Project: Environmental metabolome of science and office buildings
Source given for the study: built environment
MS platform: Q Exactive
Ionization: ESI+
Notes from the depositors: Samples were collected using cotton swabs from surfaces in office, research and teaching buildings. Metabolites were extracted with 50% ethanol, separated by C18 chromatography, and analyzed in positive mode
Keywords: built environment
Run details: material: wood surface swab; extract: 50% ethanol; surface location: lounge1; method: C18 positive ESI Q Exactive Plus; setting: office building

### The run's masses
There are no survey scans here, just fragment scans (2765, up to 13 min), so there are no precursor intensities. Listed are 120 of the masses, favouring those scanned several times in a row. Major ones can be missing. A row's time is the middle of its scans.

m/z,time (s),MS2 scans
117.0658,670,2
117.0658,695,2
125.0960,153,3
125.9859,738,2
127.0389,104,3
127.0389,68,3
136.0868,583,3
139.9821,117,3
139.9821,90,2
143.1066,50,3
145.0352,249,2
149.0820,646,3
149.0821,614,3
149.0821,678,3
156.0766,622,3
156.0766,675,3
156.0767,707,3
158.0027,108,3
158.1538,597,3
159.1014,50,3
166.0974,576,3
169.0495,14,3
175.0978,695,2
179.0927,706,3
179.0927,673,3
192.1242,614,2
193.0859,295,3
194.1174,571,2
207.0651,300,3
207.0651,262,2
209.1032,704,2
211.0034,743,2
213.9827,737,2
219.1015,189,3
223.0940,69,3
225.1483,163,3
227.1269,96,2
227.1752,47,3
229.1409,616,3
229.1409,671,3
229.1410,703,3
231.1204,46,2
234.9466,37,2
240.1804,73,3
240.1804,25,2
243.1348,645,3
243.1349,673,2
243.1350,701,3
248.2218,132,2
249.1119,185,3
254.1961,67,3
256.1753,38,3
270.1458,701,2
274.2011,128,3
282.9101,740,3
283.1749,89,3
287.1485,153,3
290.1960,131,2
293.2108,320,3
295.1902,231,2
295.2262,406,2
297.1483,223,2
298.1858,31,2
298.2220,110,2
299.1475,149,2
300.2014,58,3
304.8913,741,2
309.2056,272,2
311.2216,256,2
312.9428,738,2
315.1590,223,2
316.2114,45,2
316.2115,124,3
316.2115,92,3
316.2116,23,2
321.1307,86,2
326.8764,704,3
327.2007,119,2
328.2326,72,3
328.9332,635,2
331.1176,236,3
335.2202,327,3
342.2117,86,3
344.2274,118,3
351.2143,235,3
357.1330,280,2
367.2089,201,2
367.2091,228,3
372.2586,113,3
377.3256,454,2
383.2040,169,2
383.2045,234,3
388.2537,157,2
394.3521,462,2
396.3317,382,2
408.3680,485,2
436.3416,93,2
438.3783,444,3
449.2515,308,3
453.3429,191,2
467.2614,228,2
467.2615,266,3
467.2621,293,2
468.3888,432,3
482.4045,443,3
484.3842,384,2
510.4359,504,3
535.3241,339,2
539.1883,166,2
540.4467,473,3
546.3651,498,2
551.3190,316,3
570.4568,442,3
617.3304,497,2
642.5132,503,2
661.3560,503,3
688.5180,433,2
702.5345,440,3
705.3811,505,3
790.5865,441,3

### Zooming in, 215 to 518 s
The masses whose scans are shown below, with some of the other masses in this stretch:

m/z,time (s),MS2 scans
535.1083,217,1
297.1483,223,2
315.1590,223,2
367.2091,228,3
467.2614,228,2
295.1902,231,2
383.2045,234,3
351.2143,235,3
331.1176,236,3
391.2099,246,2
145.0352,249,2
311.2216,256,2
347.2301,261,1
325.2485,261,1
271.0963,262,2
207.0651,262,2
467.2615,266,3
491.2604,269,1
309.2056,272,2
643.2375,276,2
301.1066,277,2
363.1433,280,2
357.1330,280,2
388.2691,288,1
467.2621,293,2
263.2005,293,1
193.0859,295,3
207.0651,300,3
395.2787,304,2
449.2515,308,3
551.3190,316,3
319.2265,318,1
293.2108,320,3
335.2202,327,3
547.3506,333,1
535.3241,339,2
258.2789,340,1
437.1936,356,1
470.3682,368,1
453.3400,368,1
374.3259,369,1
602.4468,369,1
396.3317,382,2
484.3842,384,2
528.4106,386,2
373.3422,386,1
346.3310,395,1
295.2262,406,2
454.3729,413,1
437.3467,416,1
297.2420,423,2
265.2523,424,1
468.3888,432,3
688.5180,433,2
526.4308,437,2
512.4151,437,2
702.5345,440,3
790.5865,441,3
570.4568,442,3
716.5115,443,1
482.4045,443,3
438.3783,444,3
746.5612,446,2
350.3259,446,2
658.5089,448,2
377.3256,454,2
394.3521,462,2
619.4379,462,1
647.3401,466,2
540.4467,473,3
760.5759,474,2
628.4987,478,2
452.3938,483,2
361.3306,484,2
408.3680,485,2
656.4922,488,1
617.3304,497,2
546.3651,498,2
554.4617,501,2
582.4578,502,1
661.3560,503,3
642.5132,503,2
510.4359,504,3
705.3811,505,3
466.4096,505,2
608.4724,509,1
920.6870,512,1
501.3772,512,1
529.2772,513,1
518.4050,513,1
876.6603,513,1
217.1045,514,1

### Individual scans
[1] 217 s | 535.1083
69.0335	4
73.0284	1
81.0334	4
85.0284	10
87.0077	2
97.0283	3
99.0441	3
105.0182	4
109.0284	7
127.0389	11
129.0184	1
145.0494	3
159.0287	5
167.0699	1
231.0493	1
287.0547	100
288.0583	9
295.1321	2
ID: Assigned product ions: 287.0547 C15H11O6+, 127.0389 C6H7O3+. Likely UNII-Y21Y84KXUM, O=C(O)CC(=O)OCC1OC(Oc2c(-c3ccc(O)cc3)oc3cc(O)cc(O)c3c2=O)C(O)C(O)C1O or a close isomer (C24H22O14, [M+H]+).

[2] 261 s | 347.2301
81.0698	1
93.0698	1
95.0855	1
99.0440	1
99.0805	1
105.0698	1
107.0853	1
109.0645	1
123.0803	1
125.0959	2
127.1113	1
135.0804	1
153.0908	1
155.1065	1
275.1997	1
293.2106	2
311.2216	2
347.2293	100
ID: Low-mass fragments fit 125.0959 C8H13O+, 123.0803 C8H11O+, 107.0853 C8H11+, 99.0440 C5H7O2+, 93.0698 C7H9+. Formula: undetermined. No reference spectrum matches.

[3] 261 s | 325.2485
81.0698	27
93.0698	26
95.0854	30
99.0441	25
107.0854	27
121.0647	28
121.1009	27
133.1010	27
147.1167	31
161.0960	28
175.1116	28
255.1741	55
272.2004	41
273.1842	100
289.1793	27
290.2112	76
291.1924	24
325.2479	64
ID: Neutral losses: H2O + NH3 to 290.2112. Ion formula probably C18H33N2O3+. The call may need more than this one scan.

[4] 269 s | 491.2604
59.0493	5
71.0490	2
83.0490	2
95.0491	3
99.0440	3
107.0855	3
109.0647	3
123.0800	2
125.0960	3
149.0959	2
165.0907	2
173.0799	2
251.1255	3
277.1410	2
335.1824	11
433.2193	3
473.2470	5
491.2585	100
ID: Peaks explained: 335.1824 C17H28NaO5+, 125.0960 C8H13O+, 107.0855 C8H11+, 59.0493 C3H7O+. Ion C25H40NaO8+, likely [M+Na]+ of C25H40O8; structure open.

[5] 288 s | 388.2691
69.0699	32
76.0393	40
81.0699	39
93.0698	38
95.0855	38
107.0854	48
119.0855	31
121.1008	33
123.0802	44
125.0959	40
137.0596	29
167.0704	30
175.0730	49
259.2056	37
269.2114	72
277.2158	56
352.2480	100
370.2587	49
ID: Fragments: 352.2480 C20H34NO4+, 269.2114 C16H29O3+. Ion formula probably C20H38NO6+.

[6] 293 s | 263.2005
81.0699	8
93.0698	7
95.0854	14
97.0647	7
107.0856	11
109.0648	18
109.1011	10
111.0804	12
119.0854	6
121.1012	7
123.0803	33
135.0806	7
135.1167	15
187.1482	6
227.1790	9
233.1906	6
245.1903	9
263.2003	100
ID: Assigned product ions: 135.1167 C10H15+, 123.0803 C8H11O+, 109.0648 C7H9O+, 95.0854 C7H11+. Ion C17H27O2+, likely [M+H]+ of C17H26O2; structure open.
Structure candidates for C17H26O2 [M+H]+, most likely first: CC1(CO)CCCC2(C)C3CCC(=O)C=C3CCC12, p=34% | not listed, p=66%

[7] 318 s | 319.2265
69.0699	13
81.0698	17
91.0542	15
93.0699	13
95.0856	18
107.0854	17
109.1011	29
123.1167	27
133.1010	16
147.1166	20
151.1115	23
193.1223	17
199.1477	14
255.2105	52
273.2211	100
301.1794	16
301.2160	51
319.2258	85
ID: Fragments: 301.2160 C20H29O2+, 273.2211 C19H29O+, 255.2105 C19H27+. Composition C20H31O3+; not identified further.

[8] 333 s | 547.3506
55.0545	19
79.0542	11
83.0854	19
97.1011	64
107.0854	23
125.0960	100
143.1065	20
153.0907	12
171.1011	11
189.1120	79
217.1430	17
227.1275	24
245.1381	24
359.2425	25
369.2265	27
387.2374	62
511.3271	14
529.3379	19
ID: Fragments: 227.1275 C12H19O4+, 189.1120 C9H17O4+, 143.1065 C8H15O2+, 125.0960 C8H13O+, 107.0854 C8H11+, 97.1011 C7H13+. Best formula C27H51N2O7P as [M+H]+; not identified further.

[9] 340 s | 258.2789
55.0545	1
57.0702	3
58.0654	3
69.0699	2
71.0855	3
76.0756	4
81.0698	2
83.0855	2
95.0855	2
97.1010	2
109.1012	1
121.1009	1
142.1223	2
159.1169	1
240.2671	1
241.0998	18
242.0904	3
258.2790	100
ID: Assigned ions: 76.0756 C3H10NO+, 57.0702 C4H9+. Ion formula probably C16H36NO+.

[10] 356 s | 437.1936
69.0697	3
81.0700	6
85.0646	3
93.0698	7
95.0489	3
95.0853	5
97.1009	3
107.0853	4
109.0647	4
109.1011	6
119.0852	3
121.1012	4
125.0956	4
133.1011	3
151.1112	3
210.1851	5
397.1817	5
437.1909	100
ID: Assigned ions: 109.1011 C8H13+, 93.0698 C7H9+, 81.0700 C6H9+. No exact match. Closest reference: a known compound, CC(=O)OC1C(O)C(C)(O)C(C=CC(=O)O)C2(C)CCCC(C)(C)C12 ([M+K]+ 393.1674), shifted by +44.0262 (+C2H4O). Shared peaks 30, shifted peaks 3. Formula C21H34O7, [M+K]+. Treat the relationship as a lead only.

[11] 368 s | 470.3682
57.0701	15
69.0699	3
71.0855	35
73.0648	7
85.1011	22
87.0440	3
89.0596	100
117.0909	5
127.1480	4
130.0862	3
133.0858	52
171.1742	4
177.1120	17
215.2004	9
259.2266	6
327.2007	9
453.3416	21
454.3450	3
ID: Neutral losses: NH3 to 453.3416. Peaks explained: 133.0858 C6H13O3+, 89.0596 C4H9O2+, 85.1011 C6H13+, 71.0855 C5H11+. [M+NH4]+ of C23H48O8; a weak lead is CCCCCCCCCOCCOCCOCCOCCOCCOCCOCCO or something close to it.
Structure candidates for C23H48O8 [M+NH4]+, most likely first: CCCCCCCCCOCCOCCOCCOCCOCCOCCOCCO, p=41% | CCC(C)CCCCCOCCOCCOCCOCCOCCOCCOCCO (in silico), p=3% | CC(C)CCCCCCOCCOCCOCCOCCOCCOCCOCCO (in silico), p=3% | not listed, p=53%

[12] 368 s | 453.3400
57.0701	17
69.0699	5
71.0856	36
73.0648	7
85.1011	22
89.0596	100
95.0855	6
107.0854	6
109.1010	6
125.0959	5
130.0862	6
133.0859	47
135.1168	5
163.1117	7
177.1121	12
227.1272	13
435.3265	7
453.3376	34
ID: Elutes with scan 11, and together they fit one molecule, C23H48O8, as [M+NH4]+ there and [M+H]+ here. So this ion is probably C23H49O8+.
Structure candidates for C23H48O8 [M+H]+, most likely first: CCCCCCCCCOCCOCCOCCOCCOCCOCCOCCO, p=34% | not listed, p=66%

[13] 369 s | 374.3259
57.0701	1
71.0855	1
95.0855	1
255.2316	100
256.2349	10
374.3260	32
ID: [M]+ of C21H44NO4; a weak lead is bis(2-hydroxyethyl)-methyl-(2-tetradecanoyloxyethyl)azanium, CCCCCCCCCCCCCC(=O)OCC[N+](C)(CCO)CCO or something close to it.

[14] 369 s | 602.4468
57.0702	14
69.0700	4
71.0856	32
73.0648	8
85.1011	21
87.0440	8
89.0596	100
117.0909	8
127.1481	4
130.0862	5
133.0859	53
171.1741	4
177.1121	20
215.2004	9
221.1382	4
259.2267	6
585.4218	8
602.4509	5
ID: Peaks explained: 133.0859 C6H13O3+, 89.0596 C4H9O2+, 71.0856 C5H11+. Tentatively CCCCCCCCCOCCOCCOCCOCCOCCOCCOCCOCCOCCOCCO (C29H60O11, [M+NH4]+).
Structure candidates for C29H60O11 [M+NH4]+, most likely first: CCCCCCCCCOCCOCCOCCOCCOCCOCCOCCOCCOCCOCCO, p=60% | not listed, p=40%

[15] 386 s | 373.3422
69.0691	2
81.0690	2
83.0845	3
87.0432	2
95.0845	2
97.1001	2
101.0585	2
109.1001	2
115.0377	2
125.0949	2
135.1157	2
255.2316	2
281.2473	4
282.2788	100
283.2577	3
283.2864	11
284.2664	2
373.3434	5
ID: Neutral losses: C3H9NO2 to 282.2788. Ion formula probably C21H45N2O3+.

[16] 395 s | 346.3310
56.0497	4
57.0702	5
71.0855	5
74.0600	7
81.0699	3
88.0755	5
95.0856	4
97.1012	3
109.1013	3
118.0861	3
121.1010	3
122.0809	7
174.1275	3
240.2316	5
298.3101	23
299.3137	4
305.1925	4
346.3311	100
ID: Fragment formulas: 298.3101 C19H40NO+, 122.0809 C4H12NO3+, 88.0755 C4H10NO+, 74.0600 C3H8NO+. Ion formula probably C20H44NO3+.

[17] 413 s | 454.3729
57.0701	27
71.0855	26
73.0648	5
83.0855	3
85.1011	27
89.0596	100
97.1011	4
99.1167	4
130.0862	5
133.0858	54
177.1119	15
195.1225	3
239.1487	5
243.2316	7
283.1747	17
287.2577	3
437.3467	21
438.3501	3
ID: Neutral losses: NH3 to 437.3467. Fragments: 133.0858 C6H13O3+, 89.0596 C4H9O2+. [M+NH4]+ of C23H48O7; a weak lead is CCCCCCCCCCCOCCOCCOCCOCCOCCOCCO or something close to it.

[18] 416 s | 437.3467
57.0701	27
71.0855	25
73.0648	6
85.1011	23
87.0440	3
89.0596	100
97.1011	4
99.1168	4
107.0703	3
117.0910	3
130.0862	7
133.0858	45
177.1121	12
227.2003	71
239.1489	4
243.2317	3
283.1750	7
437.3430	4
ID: Appears at about the same time as scan 17, and the two masses fit one molecule, C23H48O7, as [M+NH4]+ there and [M+H]+ here. That would make the ion C23H49O7+.
Structure candidates for C23H48O7 [M+H]+, most likely first: CCCCCCCCCCCOCCOCCOCCOCCOCCOCCO, p=47% | not listed, p=53%

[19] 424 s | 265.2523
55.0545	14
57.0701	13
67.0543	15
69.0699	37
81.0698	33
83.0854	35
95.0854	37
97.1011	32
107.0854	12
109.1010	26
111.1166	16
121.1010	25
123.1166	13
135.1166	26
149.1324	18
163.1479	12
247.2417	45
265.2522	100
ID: Fragments: 247.2417 C18H31+, 97.1011 C7H13+, 95.0854 C7H11+, 83.0854 C6H11+, 81.0698 C6H9+, 69.0699 C5H9+. Composition C18H33O+; not identified further.

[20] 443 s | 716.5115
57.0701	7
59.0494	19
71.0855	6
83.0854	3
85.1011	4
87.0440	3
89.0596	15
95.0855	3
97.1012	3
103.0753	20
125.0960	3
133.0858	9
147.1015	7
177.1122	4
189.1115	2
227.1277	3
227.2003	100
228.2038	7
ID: Assigned ions: 227.2003 C14H27O2+, 103.0753 C5H11O2+, 89.0596 C4H9O2+, 59.0494 C3H7O+. [M+NH4]+ of C35H70O13; a weak lead is CCCCCCCCCCCC(=O)OCCOCCOCCOCCOCCOCCOCCOCCOCCOCCOCCOC or something close to it.

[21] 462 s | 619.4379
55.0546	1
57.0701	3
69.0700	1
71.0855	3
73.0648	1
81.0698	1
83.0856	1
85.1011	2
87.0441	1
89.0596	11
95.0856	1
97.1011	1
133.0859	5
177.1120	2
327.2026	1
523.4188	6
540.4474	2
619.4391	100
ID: Ion formula probably C31H64NaO10+.
Structure candidates for C31H64O10 [M+Na]+, most likely first: CCCCCCCCCCCCCOCCOCCOCCOCCOCCOCCOCCOCCOCCO, p=48% | not listed, p=52%

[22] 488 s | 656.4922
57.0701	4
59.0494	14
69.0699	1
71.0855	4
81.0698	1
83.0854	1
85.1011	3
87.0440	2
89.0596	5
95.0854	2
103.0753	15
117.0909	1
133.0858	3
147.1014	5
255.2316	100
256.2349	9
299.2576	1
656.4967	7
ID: Fragment formulas: 255.2316 C16H31O2+, 103.0753 C5H11O2+, 59.0494 C3H7O+. Ion C33H70NO11+, likely [M+NH4]+ of C33H66O11; structure open.
Structure candidates for C33H66O11 [M+NH4]+, most likely first: CCCCCCCCCCCCCC(=O)OCCOCCOCCOCCOCCOCCOCCOCCOCCOC (in silico), p=21% | not listed, p=79%

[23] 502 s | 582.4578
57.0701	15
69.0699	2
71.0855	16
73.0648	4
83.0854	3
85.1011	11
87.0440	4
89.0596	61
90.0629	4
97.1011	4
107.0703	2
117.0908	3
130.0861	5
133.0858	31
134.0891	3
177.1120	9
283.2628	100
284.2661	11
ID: Fragments: 283.2628 C18H35O2+, 133.0858 C6H13O3+, 89.0596 C4H9O2+, 71.0855 C5H11+. Composition C30H64NO9+; not identified further.

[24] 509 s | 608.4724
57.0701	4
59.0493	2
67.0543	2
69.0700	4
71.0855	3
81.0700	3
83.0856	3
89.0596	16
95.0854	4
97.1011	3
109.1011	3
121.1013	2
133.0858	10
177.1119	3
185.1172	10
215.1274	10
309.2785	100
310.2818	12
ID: Assigned product ions: 309.2785 C20H37O2+, 215.1274 C11H19O4+, 185.1172 C10H17O3+. Ion C32H66NO9+, likely [M+NH4]+ of C32H62O9; structure open.
Structure candidates for C32H62O9 [M+NH4]+, most likely first: CCCCCCCCC=CCCCCCCCC(=O)OCCOCCOCCOCCOCCOCCOCCO (in silico), p=17% | not listed, p=83%

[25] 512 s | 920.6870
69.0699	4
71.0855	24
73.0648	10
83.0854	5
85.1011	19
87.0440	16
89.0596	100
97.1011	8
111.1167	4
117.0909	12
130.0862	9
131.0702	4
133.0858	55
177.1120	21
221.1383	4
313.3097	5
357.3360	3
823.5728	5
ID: Fragment formulas: 133.0858 C6H13O3+, 89.0596 C4H9O2+. [M+NH4]+ of C46H94O16; a weak lead is CCCCCCCCCCCCCCCCOCCOCCOCCOCCOCCOCCOCCOCCOCCOCCOCCOCCOCCOCCOCCO or something close to it.
Structure candidates for C46H94O16 [M+NH4]+, most likely first: CCCCCCCCCCCCCCCCOCCOCCOCCOCCOCCOCCOCCOCCOCCOCCOCCOCCOCCOCCOCCO, p=37% | not listed, p=63%

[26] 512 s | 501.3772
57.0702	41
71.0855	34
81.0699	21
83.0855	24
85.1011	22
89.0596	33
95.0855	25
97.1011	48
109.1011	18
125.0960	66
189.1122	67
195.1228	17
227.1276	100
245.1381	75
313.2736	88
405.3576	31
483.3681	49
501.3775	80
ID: Fragments: 313.2736 C19H37O3+, 245.1381 C12H21O5+, 227.1276 C12H19O4+, 189.1122 C9H17O4+. Ion formula probably C28H53O7+.

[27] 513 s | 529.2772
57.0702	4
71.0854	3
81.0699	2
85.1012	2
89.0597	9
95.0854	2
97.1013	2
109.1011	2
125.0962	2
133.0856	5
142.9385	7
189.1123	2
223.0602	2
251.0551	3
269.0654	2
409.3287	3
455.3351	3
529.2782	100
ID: Fragment formulas: 251.0551 C12H11O6+, 95.0854 C7H11+, 71.0854 C5H11+, 57.0702 C4H9+. Ion formula probably C28H42NaO8+.

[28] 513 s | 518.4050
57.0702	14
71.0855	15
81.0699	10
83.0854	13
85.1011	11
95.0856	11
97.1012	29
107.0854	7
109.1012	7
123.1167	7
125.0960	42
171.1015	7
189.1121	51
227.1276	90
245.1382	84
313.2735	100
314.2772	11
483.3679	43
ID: Neutral losses: H2O + NH3 to 483.3679. Assigned product ions: 483.3679 C28H51O6+, 313.2735 C19H37O3+, 245.1382 C12H21O5+, 227.1276 C12H19O4+, 189.1121 C9H17O4+, 125.0960 C8H13O+. Ion formula probably C28H56NO7+.

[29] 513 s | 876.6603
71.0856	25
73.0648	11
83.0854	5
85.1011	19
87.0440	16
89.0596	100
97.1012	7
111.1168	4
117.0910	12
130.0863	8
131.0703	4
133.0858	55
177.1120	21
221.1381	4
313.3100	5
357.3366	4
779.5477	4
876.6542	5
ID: Assigned ions: 133.0858 C6H13O3+, 89.0596 C4H9O2+, 71.0856 C5H11+. [M+NH4]+ of C44H90O15; a weak lead is CCCCCCCCCCCCCCCCOCCOCCOCCOCCOCCOCCOCCOCCOCCOCCOCCOCCOCCOCCO or something close to it.
Structure candidates for C44H90O15 [M+NH4]+, most likely first: CCCCCCCCCCCCCCCCOCCOCCOCCOCCOCCOCCOCCOCCOCCOCCOCCOCCOCCOCCO, p=43% | not listed, p=57%

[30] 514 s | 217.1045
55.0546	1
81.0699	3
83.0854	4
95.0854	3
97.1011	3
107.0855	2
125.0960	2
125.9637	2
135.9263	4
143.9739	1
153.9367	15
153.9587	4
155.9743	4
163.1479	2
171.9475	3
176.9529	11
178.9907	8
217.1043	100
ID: Ion formula probably C8H18NaO5+. A better scan would help confirm this.

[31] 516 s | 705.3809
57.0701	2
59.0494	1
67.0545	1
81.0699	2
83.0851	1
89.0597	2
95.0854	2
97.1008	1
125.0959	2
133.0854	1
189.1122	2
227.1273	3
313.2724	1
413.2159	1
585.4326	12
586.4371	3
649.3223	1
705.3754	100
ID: Low-mass fragments fit 125.0959 C8H13O+, 95.0854 C7H11+, 89.0597 C4H9O2+, 81.0699 C6H9+, 57.0701 C4H9+. Often a marker: 89.0597 (polyethylene glycol unit); isomers are possible. Formula: undetermined. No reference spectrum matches.

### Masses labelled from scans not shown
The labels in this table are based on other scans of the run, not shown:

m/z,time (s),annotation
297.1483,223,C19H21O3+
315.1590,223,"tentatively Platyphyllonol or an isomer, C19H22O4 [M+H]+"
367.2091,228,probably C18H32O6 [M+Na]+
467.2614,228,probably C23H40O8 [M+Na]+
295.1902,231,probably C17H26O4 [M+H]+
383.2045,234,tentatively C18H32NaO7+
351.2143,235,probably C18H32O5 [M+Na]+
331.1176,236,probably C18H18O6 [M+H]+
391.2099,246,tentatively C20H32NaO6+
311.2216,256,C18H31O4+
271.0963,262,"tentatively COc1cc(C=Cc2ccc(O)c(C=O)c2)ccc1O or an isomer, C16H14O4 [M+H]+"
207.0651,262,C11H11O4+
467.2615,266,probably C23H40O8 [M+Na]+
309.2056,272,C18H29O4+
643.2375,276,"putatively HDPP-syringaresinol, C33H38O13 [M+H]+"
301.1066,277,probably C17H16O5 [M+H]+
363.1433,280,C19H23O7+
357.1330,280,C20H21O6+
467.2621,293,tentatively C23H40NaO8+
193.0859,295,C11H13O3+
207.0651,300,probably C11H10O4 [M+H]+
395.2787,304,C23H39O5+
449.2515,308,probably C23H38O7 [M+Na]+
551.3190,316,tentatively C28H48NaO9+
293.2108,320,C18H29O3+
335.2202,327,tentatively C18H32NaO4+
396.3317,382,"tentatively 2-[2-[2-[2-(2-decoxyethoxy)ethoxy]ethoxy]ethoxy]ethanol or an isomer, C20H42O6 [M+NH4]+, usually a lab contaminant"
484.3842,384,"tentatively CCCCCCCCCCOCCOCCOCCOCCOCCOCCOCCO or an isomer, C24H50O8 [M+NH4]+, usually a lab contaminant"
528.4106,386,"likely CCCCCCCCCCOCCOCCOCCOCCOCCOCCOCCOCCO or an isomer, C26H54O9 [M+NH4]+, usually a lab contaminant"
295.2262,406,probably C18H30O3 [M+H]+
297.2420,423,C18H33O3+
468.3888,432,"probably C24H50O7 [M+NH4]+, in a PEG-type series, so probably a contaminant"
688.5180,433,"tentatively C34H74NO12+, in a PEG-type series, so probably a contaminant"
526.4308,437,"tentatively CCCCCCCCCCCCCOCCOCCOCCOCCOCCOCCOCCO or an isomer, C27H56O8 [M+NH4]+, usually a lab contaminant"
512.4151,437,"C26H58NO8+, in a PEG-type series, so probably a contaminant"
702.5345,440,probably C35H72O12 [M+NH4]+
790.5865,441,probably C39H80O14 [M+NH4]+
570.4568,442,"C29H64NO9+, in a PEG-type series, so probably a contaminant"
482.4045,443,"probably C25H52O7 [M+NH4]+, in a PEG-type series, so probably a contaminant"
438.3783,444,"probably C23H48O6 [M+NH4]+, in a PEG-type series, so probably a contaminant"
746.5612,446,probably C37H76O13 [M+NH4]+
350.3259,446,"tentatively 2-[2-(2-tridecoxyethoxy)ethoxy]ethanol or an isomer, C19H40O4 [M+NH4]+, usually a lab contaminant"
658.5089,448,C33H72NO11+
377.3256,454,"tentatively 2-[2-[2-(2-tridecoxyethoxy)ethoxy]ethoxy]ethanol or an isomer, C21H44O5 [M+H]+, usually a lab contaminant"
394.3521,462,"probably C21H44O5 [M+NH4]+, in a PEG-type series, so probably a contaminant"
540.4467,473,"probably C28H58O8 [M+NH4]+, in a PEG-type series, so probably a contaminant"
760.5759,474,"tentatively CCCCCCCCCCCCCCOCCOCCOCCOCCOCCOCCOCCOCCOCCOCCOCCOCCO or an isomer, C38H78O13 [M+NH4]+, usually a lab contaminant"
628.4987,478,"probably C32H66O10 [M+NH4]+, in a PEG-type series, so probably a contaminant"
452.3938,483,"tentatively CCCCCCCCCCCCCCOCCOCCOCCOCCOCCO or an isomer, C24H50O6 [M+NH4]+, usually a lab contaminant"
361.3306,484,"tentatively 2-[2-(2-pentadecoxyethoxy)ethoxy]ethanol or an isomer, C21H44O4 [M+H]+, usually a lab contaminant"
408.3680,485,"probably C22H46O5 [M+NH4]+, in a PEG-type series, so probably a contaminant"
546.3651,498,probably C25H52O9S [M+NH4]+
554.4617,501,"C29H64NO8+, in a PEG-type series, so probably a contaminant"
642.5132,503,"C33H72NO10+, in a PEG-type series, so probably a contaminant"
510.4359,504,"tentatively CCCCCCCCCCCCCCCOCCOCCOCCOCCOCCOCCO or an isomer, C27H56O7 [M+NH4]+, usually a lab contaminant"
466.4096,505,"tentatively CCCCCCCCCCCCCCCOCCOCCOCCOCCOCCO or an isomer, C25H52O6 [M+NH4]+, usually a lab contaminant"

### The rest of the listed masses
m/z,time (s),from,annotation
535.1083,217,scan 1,"likely UNII-Y21Y84KXUM or an isomer, C24H22O14 [M+H]+"
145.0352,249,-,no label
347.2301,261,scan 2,no label
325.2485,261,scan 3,tentatively C18H33N2O3+
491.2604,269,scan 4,probably C25H40O8 [M+Na]+
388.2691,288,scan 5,tentatively C20H38NO6+
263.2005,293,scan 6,probably C17H26O2 [M+H]+
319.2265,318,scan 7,C20H31O3+
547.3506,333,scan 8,probably C27H51N2O7P [M+H]+
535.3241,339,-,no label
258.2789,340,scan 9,tentatively C16H36NO+
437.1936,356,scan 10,probably C21H34O7 [M+K]+
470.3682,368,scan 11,"tentatively CCCCCCCCCOCCOCCOCCOCCOCCOCCOCCO or an isomer, C23H48O8 [M+NH4]+, usually a lab contaminant"
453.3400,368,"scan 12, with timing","probably [M+H]+ of the molecule that gives 470.3682 (tentatively CCCCCCCCCOCCOCCOCCOCCOCCOCCOCCO or an isomer), usually a lab contaminant"
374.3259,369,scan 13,"tentatively bis(2-hydroxyethyl)-methyl-(2-tetradecanoyloxyethyl)azanium or an isomer, C21H44NO4 [M]+, usually a lab contaminant"
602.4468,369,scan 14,"tentatively CCCCCCCCCOCCOCCOCCOCCOCCOCCOCCOCCOCCOCCO, C29H60O11 [M+NH4]+, usually a lab contaminant"
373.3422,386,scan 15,tentatively C21H45N2O3+
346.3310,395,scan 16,tentatively C20H44NO3+
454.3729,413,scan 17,"tentatively CCCCCCCCCCCOCCOCCOCCOCCOCCOCCO or an isomer, C23H48O7 [M+NH4]+, usually a lab contaminant"
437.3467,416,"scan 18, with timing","probably [M+H]+ of the molecule that gives 454.3729 (tentatively CCCCCCCCCCCOCCOCCOCCOCCOCCOCCO or an isomer), usually a lab contaminant"
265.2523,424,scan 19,C18H33O+
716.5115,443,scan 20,"tentatively CCCCCCCCCCCC(=O)OCCOCCOCCOCCOCCOCCOCCOCCOCCOCCOCCOC or an isomer, C35H70O13 [M+NH4]+, usually a lab contaminant"
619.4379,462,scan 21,tentatively C31H64NaO10+
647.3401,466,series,"likely a PEG-type polymer or detergent, in a series with steps of C2H4O"
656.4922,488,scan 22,probably C33H66O11 [M+NH4]+
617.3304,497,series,"likely a PEG-type polymer or detergent, in a series with steps of C2H4O"
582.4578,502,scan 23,C30H64NO9+
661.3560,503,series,"likely a PEG-type polymer or detergent, in a series with steps of C2H4O"
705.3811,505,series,"likely a PEG-type polymer or detergent, in a series with steps of C2H4O"
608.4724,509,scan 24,probably C32H62O9 [M+NH4]+
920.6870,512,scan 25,"tentatively CCCCCCCCCCCCCCCCOCCOCCOCCOCCOCCOCCOCCOCCOCCOCCOCCOCCOCCOCCOCCO or an isomer, C46H94O16 [M+NH4]+, usually a lab contaminant"
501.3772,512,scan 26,tentatively C28H53O7+
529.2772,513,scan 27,"tentatively C28H42NaO8+, in a PEG-type series, so probably a contaminant"
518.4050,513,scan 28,tentatively C28H56NO7+
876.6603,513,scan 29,"tentatively CCCCCCCCCCCCCCCCOCCOCCOCCOCCOCCOCCOCCOCCOCCOCCOCCOCCOCCOCCO or an isomer, C44H90O15 [M+NH4]+, usually a lab contaminant"
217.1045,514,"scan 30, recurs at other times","tentatively C8H18NaO5+ (perhaps background, or a peak's tail)"

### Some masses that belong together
- At 368 s, 2 masses probably come from one molecule, tentatively CCCCCCCCCOCCOCCOCCOCCOCCOCCOCCO or an isomer (C23H48O8), usually a lab contaminant: 470.3682 [M+NH4]+ and 453.3400 [M+H]+.
- At 413 s, 2 masses probably come from one molecule, tentatively CCCCCCCCCCCOCCOCCOCCOCCOCCOCCO or an isomer (C23H48O7), usually a lab contaminant: 454.3729 [M+NH4]+ and 437.3467 [M+H]+.